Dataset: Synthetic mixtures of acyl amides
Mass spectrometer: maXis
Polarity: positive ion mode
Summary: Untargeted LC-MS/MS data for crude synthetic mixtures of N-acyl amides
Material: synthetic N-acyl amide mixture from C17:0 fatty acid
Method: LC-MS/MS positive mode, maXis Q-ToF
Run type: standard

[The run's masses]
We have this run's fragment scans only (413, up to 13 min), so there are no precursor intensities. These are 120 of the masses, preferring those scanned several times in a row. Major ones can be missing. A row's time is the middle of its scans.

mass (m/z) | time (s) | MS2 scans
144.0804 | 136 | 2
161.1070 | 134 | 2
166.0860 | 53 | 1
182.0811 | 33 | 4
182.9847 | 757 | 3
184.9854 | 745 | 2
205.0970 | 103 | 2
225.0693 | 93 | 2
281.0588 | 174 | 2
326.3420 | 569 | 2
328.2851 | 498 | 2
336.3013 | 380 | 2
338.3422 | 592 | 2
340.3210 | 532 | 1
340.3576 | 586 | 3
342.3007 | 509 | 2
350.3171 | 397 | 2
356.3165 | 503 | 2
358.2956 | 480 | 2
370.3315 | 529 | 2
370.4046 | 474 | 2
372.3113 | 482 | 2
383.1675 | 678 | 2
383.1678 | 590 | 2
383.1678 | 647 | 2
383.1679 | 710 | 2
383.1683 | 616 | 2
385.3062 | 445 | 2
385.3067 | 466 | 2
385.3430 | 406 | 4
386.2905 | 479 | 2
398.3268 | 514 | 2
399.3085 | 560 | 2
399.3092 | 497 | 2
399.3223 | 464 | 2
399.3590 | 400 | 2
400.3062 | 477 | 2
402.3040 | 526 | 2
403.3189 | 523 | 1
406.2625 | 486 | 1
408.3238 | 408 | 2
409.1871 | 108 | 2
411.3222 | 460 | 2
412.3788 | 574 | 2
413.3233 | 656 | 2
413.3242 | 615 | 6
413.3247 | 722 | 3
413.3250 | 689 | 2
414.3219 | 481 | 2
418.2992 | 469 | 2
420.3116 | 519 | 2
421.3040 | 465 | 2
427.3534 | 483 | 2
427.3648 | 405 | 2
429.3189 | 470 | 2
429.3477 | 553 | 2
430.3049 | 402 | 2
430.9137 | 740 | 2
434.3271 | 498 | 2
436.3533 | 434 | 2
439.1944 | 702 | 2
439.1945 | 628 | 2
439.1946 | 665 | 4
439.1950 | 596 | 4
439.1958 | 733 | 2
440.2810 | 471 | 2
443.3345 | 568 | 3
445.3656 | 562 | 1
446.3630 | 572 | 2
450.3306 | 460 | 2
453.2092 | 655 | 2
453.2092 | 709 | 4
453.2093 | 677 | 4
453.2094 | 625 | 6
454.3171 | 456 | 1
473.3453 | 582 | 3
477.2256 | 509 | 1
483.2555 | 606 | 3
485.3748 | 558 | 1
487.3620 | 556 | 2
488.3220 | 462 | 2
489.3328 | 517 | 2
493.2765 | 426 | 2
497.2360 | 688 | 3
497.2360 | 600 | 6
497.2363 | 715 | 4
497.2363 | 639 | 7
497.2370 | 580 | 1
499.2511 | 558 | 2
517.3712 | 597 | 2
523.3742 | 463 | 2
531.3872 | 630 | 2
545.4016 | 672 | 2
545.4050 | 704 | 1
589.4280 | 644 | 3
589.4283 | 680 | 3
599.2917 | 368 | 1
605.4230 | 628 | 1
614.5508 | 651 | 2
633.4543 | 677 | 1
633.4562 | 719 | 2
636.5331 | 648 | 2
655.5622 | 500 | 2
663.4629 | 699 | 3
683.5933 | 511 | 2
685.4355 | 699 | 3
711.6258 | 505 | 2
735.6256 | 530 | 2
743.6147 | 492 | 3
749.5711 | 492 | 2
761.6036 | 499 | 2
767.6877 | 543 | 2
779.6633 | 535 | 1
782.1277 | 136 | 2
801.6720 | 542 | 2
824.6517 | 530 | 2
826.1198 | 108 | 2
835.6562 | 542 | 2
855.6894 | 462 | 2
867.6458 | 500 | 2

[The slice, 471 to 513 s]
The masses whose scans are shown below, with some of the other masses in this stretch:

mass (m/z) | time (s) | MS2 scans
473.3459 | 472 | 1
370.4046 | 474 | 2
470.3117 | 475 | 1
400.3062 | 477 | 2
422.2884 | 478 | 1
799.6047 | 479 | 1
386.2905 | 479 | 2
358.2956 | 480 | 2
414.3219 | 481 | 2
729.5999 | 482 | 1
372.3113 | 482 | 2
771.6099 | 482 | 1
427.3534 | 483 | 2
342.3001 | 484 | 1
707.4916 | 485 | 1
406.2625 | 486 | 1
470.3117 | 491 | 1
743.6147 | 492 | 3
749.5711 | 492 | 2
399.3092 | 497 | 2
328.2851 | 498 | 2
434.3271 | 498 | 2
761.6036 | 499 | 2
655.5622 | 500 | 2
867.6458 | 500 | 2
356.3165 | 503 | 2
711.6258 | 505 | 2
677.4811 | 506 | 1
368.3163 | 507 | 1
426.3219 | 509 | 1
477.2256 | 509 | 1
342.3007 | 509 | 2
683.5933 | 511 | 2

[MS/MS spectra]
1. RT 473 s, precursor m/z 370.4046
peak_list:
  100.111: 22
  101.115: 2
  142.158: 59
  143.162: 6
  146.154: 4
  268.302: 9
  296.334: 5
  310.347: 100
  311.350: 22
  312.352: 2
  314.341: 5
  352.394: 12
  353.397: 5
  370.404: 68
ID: Likely formula C24H51NO ([M+H]+, ion C24H52NO+). Confidence 0.79.
Peak assignments:
- 100.111 C6H14N+
- 142.158 C9H20N+
- 146.154 C8H20NO+
- 310.347 C21H44N+
- 314.341 C20H44NO+
- 352.394 C24H50N+
- 370.404 C24H52NO+ precursor
Ranked candidates for C24H51NO [M+H]+:
- N,N-dibutylhexadecan-1-amine oxide, CCCCCCCCCCCCCCCC[N+]([O-])(CCCC)CCCC, p=47%
- something else, p=53%

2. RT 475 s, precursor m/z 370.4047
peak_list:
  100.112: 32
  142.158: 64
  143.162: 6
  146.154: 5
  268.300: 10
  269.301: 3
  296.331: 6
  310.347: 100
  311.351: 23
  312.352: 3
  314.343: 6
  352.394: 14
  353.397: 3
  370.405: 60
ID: Likely formula C24H51NO ([M+H]+, ion C24H52NO+). Confidence 0.79.
Peak assignments:
- 100.112 C6H14N+
- 142.158 C9H20N+
- 146.154 C8H20NO+
- 268.300 C18H38N+
- 296.331 C20H42N+
- 310.347 C21H44N+
- 352.394 C24H50N+
- 370.405 C24H52NO+ precursor
Ranked candidates for C24H51NO [M+H]+:
- N,N-dibutylhexadecan-1-amine oxide, CCCCCCCCCCCCCCCC[N+]([O-])(CCCC)CCCC, p=47%
- something else, p=53%

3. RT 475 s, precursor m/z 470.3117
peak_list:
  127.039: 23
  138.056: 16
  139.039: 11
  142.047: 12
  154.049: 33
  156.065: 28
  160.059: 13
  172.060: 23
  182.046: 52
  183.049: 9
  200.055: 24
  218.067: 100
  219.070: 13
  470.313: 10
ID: Best ion formula, uncertain: C25H44NO7+.

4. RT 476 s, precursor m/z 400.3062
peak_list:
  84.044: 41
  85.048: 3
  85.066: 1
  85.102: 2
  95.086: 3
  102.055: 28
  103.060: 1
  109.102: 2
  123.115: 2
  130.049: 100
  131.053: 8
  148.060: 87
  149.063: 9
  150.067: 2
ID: [M+H]+ of C22H41NO5; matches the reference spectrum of CCCCCCCCCCCCCCCCC(=O)NC(CCC(=O)O)C(=O)O. Chain, branch and double-bond positions are not determined.
Peak assignments:
- 84.044 C4H6NO+
- 95.086 C7H11+
- 102.055 C4H8NO2+
- 109.102 C8H13+
- 130.049 C5H8NO3+
- 148.060 C5H10NO4+

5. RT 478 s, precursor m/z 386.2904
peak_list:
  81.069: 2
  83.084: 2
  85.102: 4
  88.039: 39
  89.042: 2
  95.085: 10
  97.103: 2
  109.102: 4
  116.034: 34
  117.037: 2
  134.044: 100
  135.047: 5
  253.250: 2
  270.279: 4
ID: Tentatively 2-(hexadecanoylamino)-4-methoxy-4-oxobutanoic acid, CCCCCCCCCCCCCCCC(=O)NC(CC(=O)OC)C(=O)O or a related isomer (C21H39NO5, [M+H]+). Confidence 0.51. Likely class: Carboxylic acids and derivatives.
Peak assignments:
- 88.039 C3H6NO2+
- 95.085 C7H11+
- 116.034 C4H6NO3+
- 134.044 C4H8NO4+
- 270.279 C17H36NO+

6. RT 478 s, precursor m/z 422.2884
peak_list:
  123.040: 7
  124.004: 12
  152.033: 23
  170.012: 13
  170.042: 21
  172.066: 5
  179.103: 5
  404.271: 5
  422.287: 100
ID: Appears at about the same time as scan 4, and the two masses fit one molecule, C22H41NO5, as [M+H]+ there and [M+Na]+ here. That would make the ion C22H41NNaO5+.

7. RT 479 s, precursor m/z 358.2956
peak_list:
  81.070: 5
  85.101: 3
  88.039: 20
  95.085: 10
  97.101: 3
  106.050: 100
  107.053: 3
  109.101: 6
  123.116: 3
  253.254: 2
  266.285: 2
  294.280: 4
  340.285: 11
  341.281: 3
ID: The ion is C20H40NO4+. Confidence 1.00. Likely class: Carboxylic acids and derivatives.
Peak assignments:
- 81.070 C6H9+
- 88.039 C3H6NO2+
- 95.085 C7H11+
- 106.050 C3H8NO3+
- 109.101 C8H13+
- 340.285 C20H38NO3+

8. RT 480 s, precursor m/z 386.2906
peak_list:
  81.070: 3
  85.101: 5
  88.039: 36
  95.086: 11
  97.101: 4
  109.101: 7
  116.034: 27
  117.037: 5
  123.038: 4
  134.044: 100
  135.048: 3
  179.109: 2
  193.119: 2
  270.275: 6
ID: Tentatively 2-(hexadecanoylamino)-4-methoxy-4-oxobutanoic acid, CCCCCCCCCCCCCCCC(=O)NC(CC(=O)OC)C(=O)O or a related isomer (C21H39NO5, [M+H]+). Confidence 0.51. Likely class: Carboxylic acids and derivatives.
Peak assignments:
- 85.101 C6H13+
- 88.039 C3H6NO2+
- 95.086 C7H11+
- 109.101 C8H13+
- 116.034 C4H6NO3+
- 134.044 C4H8NO4+

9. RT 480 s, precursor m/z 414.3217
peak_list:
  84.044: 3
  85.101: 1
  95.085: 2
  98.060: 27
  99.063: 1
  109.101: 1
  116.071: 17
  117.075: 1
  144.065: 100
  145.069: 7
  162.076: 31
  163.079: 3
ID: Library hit: aminoadipic acid-C17:0; C23H43NO5; [M+H]+; O=C(O)C(CCCC(=O)O)NC(=O)CCCCCCCCCCCCCCCC. Chain, branch and double-bond positions are not determined.
Peak assignments:
- 84.044 C4H6NO+
- 85.101 C6H13+
- 95.085 C7H11+
- 98.060 C5H8NO+
- 109.101 C8H13+
- 116.071 C5H10NO2+
- 144.065 C6H10NO3+
- 162.076 C6H12NO4+

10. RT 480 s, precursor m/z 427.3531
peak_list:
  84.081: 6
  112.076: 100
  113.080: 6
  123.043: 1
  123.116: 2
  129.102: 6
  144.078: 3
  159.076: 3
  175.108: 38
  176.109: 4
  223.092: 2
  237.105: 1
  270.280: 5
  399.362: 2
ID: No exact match. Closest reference: a known compound, CCCCCCCCCCCCCCCC(=O)NCCCC(NC(C)=O)C(=O)O ([M+H]+ 413.3374), shifted by +14.0157 (+CH2). That gives C24H46N2O4 ([M+H]+). The formula is firmer than the structure.
Peak assignments:
- 84.081 C5H10N+
- 112.076 C6H10NO+
- 123.116 C9H15+
- 129.102 C6H13N2O+
- 175.108 C7H15N2O3+

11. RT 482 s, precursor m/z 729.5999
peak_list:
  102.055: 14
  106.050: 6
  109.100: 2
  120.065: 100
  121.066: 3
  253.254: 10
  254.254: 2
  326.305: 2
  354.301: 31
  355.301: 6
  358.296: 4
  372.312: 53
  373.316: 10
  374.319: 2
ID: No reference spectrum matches. Formula: undetermined. By mass alone: 120.065 C4H10NO3+, 106.050 C3H8NO3+, 102.055 C4H8NO2+.

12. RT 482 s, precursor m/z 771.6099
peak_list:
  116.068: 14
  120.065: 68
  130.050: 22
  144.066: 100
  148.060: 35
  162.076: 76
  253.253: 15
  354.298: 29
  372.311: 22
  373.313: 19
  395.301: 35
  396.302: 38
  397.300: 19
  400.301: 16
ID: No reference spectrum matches. Formula: undetermined. By mass alone: 148.060 C5H10NO4+, 144.066 C6H10NO3+, 130.050 C5H8NO3+, 120.065 C4H10NO3+.

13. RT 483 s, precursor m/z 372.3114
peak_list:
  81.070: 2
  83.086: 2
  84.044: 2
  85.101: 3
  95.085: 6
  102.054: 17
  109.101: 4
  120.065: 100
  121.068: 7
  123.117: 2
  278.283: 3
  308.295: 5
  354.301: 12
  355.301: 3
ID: Neutral formula C21H41NO4 ([M+H]+); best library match Thr-C17:0, SMILES CCCCCCCCCCCCCCCCC(=O)NC(C(=O)O)C(C)O. Branching and double-bond position are not determined by this spectrum.
Peak assignments:
- 81.070 C6H9+
- 83.086 C6H11+
- 84.044 C4H6NO+
- 85.101 C6H13+
- 95.085 C7H11+
- 102.054 C4H8NO2+
- 109.101 C8H13+
- 120.065 C4H10NO3+
- 123.117 C9H15+
- 278.283 C19H36N+
- 308.295 C20H38NO+
- 354.301 C21H40NO3+

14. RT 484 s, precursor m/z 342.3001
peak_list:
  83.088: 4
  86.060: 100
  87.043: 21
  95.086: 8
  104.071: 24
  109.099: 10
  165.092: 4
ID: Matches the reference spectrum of GABA-C16:0. Formula C20H39NO3, ion [M+H]+, structure CCCCCCCCCCCCCCCC(=O)NCCCC(=O)O. Ambiguous: N-Stearoylglycine fits too.
Peak assignments:
- 86.060 C4H8NO+
- 87.043 C4H7O2+
- 95.086 C7H11+
- 104.071 C4H10NO2+

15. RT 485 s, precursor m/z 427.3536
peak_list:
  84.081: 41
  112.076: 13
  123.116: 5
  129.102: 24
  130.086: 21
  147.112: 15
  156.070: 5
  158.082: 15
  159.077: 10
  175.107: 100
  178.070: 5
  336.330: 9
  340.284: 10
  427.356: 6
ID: Likely formula C24H46N2O4 ([M+H]+, ion C24H47N2O4+). Confidence 0.88.
Peak assignments:
- 84.081 C5H10N+
- 112.076 C6H10NO+
- 123.116 C9H15+
- 129.102 C6H13N2O+
- 130.086 C6H12NO2+
- 147.112 C6H15N2O2+
- 158.082 C7H12NO3+
- 175.107 C7H15N2O3+
- 340.284 C20H38NO3+
- 427.356 C24H47N2O4+ precursor
Ranked candidates for C24H46N2O4 [M+H]+:
- 6-(dodecanoylamino)-2-(hexanoylamino)hexanoic acid, CCCCCCCCCCCC(=O)NCCCCC(NC(=O)CCCCC)C(=O)O, p=38%
- 2-acetamido-6-(hexadecanoylamino)hexanoic acid, CCCCCCCCCCCCCCCC(=O)NCCCCC(NC(C)=O)C(=O)O, p=25%
- something else, p=37%

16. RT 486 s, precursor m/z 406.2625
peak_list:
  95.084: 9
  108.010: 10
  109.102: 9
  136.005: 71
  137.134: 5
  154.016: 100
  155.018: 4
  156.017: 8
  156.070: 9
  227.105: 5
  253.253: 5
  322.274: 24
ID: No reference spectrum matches. Tentative formulas, best first: C20H40NO5S+, score 0.37.

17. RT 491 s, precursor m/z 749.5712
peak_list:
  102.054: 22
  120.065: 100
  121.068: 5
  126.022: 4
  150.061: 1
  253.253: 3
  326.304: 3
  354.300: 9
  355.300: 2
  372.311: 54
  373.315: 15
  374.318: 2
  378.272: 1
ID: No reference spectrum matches. Formula: undetermined. By mass alone: 120.065 C4H10NO3+, 102.054 C4H8NO2+.

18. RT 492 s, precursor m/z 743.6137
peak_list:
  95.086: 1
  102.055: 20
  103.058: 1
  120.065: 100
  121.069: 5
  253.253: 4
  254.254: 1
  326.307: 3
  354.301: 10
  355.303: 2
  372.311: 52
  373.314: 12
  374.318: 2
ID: The ion is C42H83N2O8+. Confidence 0.99. Likely class: Carboxylic acids and derivatives.
Peak assignments:
- 102.055 C4H8NO2+
- 120.065 C4H10NO3+
- 354.301 C21H40NO3+
- 372.311 C21H42NO4+

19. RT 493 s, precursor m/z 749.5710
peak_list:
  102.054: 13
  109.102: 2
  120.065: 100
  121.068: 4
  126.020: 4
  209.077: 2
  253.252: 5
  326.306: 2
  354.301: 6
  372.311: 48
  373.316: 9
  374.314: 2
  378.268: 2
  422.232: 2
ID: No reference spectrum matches. Formula: undetermined. By mass alone: 120.065 C4H10NO3+, 102.054 C4H8NO2+.

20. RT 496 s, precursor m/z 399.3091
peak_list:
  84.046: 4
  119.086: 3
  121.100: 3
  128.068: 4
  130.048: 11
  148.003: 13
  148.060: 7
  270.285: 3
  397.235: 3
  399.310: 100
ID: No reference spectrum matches. Formula: undetermined. By mass alone: 148.060 C5H10NO4+, 121.100 C9H13+, 119.086 C9H11+.

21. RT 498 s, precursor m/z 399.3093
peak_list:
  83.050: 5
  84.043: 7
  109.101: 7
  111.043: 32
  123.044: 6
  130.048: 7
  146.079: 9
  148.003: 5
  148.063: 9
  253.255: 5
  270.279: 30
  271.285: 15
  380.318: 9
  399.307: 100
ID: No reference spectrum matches. Formula: undetermined. By mass alone: 109.101 C8H13+.

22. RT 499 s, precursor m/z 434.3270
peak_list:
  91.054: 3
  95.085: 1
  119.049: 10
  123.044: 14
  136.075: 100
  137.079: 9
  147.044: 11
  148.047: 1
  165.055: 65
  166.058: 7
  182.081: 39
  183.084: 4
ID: C26H43NO4, [M+H]+, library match (level 2). SMILES CCCCCCCCCCCCCCCCC(=O)NC(Cc1ccc(O)cc1)C(=O)O Chain isomers are possible.
Peak assignments:
- 91.054 C7H7+
- 95.085 C7H11+
- 119.049 C8H7O+
- 136.075 C8H10NO+
- 147.044 C9H7O2+
- 165.055 C9H9O3+
- 182.081 C9H12NO3+

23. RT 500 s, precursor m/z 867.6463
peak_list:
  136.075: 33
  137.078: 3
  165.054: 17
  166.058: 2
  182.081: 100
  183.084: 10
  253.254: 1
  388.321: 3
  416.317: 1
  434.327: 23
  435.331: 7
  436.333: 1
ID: Elutes with scan 22, and the two masses fit one molecule, C26H43NO4, as [M+H]+ there and [2M+H]+ here. The ion is then C52H87N2O8+.
Peak assignments:
- 136.075 C8H10NO+
- 165.054 C9H9O3+
- 182.081 C9H12NO3+
- 434.327 C26H44NO4+

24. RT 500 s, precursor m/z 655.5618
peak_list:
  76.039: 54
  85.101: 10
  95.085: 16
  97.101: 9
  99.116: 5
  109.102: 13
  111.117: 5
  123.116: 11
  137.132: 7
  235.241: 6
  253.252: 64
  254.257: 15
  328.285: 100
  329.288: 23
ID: The ion is C38H75N2O6+. Confidence 0.99.
Peak assignments:
- 76.039 C2H6NO2+
- 85.101 C6H13+
- 95.085 C7H11+
- 97.101 C7H13+
- 99.116 C7H15+
- 109.102 C8H13+
- 111.117 C8H15+
- 123.116 C9H15+
- 137.132 C10H17+
- 235.241 C17H31+
- 253.252 C17H33O+
- 328.285 C19H38NO3+

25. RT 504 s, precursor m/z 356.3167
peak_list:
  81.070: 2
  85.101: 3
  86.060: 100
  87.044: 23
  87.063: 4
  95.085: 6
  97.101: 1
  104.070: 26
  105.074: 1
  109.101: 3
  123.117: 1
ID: The ion is C21H42NO3+. Confidence 1.00. Likely class: Fatty Acyls.
Peak assignments:
- 86.060 C4H8NO+
- 87.044 C4H7O2+
- 95.085 C7H11+
- 104.070 C4H10NO2+

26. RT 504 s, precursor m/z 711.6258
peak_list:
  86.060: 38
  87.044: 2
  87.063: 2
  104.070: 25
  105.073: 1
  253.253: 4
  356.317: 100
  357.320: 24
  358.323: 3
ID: Best ion formula, uncertain: C42H83N2O6+. Confidence 0.79. Likely class: Carboxylic acids and derivatives.
Peak assignments:
- 86.060 C4H8NO+
- 104.070 C4H10NO2+
- 253.253 C17H33O+
- 356.317 C24H40N2+•

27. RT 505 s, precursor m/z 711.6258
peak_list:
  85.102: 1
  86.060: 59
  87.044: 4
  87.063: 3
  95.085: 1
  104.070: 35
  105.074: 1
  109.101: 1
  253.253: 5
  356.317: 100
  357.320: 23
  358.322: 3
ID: Best ion formula, uncertain: C42H83N2O6+. Confidence 0.79. Likely class: Carboxylic acids and derivatives.
Peak assignments:
- 86.060 C4H8NO+
- 104.070 C4H10NO2+
- 253.253 C17H33O+
- 356.317 C24H40N2+•

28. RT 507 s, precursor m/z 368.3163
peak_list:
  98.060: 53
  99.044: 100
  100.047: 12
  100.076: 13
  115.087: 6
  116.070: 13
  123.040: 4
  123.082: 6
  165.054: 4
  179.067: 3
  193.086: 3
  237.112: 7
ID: Likely formula C22H41NO3 ([M+H]+, ion C22H42NO3+). Confidence 0.71.
Peak assignments:
- 98.060 C5H8NO+
- 99.044 C5H7O2+
- 100.076 C5H10NO+
- 116.070 C5H10NO2+

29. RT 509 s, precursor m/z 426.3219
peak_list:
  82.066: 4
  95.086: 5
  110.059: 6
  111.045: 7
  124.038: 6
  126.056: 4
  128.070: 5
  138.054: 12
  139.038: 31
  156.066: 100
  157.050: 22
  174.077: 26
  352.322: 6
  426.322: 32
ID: Best ion formula, uncertain: C24H44NO5+. Confidence 0.80.
Peak assignments:
- 82.066 C5H8N+
- 95.086 C7H11+
- 110.059 C6H8NO+
- 111.045 C6H7O2+
- 124.038 C6H6NO2+
- 128.070 C6H10NO2+
- 138.054 C7H8NO2+
- 139.038 C7H7O3+
- 156.066 C7H10NO3+
- 157.050 C7H9O4+
- 174.077 C7H12NO4+
- 426.322 C24H44NO5+ precursor

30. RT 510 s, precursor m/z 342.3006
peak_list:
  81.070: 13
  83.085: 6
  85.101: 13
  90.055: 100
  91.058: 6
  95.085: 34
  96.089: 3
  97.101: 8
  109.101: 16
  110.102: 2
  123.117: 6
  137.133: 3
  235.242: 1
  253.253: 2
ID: The ion is C20H40NO3+. Confidence 1.00. Likely class: Carboxylic acids and derivatives. Possibly formed in the source.
Peak assignments:
- 81.070 C6H9+
- 83.085 C6H11+
- 85.101 C6H13+
- 90.055 C3H8NO2+
- 95.085 C7H11+
- 97.101 C7H13+
- 109.101 C8H13+
- 123.117 C9H15+

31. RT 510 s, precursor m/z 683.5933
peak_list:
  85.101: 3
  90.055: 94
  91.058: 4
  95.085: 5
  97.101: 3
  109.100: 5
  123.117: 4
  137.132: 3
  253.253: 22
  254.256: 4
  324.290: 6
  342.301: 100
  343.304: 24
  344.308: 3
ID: The ion is C40H79N2O6+. Confidence 0.98. Likely class: Carboxylic acids and derivatives.
Peak assignments:
- 90.055 C3H8NO2+
- 95.085 C7H11+
- 109.100 C8H13+
- 253.253 C17H33O+
- 324.290 C20H38NO2+
- 342.301 C20H40NO3+

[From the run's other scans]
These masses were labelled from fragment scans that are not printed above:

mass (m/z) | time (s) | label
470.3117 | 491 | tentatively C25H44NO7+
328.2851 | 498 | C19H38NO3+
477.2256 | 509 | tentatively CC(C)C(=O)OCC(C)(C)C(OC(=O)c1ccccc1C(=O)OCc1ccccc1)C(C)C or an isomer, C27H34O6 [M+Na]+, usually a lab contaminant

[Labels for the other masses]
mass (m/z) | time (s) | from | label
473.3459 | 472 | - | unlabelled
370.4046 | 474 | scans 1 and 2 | probably C24H51NO [M+H]+
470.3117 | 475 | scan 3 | tentatively C25H44NO7+
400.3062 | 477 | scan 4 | putatively CCCCCCCCCCCCCCCCC(=O)NC(CCC(=O)O)C(=O)O or an isomer, C22H41NO5 [M+H]+
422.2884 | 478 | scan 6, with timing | probably [M+Na]+ of the molecule that gives 400.3062 (putatively CCCCCCCCCCCCCCCCC(=O)NC(CCC(=O)O)C(=O)O or an isomer)
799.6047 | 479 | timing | probably [2M+H]+ of the molecule that gives 400.3062 (putatively CCCCCCCCCCCCCCCCC(=O)NC(CCC(=O)O)C(=O)O or an isomer)
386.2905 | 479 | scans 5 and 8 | tentatively 2-(hexadecanoylamino)-4-methoxy-4-oxobutanoic acid or an isomer, C21H39NO5 [M+H]+
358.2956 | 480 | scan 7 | C20H40NO4+
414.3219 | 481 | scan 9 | putatively aminoadipic acid-C17:0 or an isomer, C23H43NO5 [M+H]+
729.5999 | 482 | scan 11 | unlabelled
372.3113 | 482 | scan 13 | putatively Thr-C17:0 or an isomer, C21H41NO4 [M+H]+
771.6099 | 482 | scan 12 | unlabelled
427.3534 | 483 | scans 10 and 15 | probably C24H46N2O4 [M+H]+
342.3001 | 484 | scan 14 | putatively GABA-C16:0 or an isomer, C20H39NO3 [M+H]+
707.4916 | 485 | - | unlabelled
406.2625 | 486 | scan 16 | unlabelled
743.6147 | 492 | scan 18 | C42H83N2O8+
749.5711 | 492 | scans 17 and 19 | unlabelled
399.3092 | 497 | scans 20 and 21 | unlabelled
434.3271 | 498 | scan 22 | putatively CCCCCCCCCCCCCCCCC(=O)NC(Cc1ccc(O)cc1)C(=O)O or an isomer, C26H43NO4 [M+H]+
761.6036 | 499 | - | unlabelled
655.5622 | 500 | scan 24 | C38H75N2O6+
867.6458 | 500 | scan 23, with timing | probably [2M+H]+ of the molecule that gives 434.3271 (putatively CCCCCCCCCCCCCCCCC(=O)NC(Cc1ccc(O)cc1)C(=O)O or an isomer)
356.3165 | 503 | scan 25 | C21H42NO3+
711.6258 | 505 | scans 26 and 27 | tentatively C42H83N2O6+
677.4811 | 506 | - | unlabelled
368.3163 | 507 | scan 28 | probably C22H41NO3 [M+H]+
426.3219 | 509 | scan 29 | tentatively C24H44NO5+
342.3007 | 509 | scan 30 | C20H40NO3+
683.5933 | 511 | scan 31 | C40H79N2O6+

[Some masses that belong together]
- At 477 s, 3 masses probably come from one molecule, putatively CCCCCCCCCCCCCCCCC(=O)NC(CCC(=O)O)C(=O)O or an isomer (C22H41NO5): 400.3062 [M+H]+, 422.2884 [M+Na]+ and 799.6047 [2M+H]+.
- At 498 s, 2 masses probably come from one molecule, putatively CCCCCCCCCCCCCCCCC(=O)NC(Cc1ccc(O)cc1)C(=O)O or an isomer (C26H43NO4): 434.3271 [M+H]+ and 867.6458 [2M+H]+.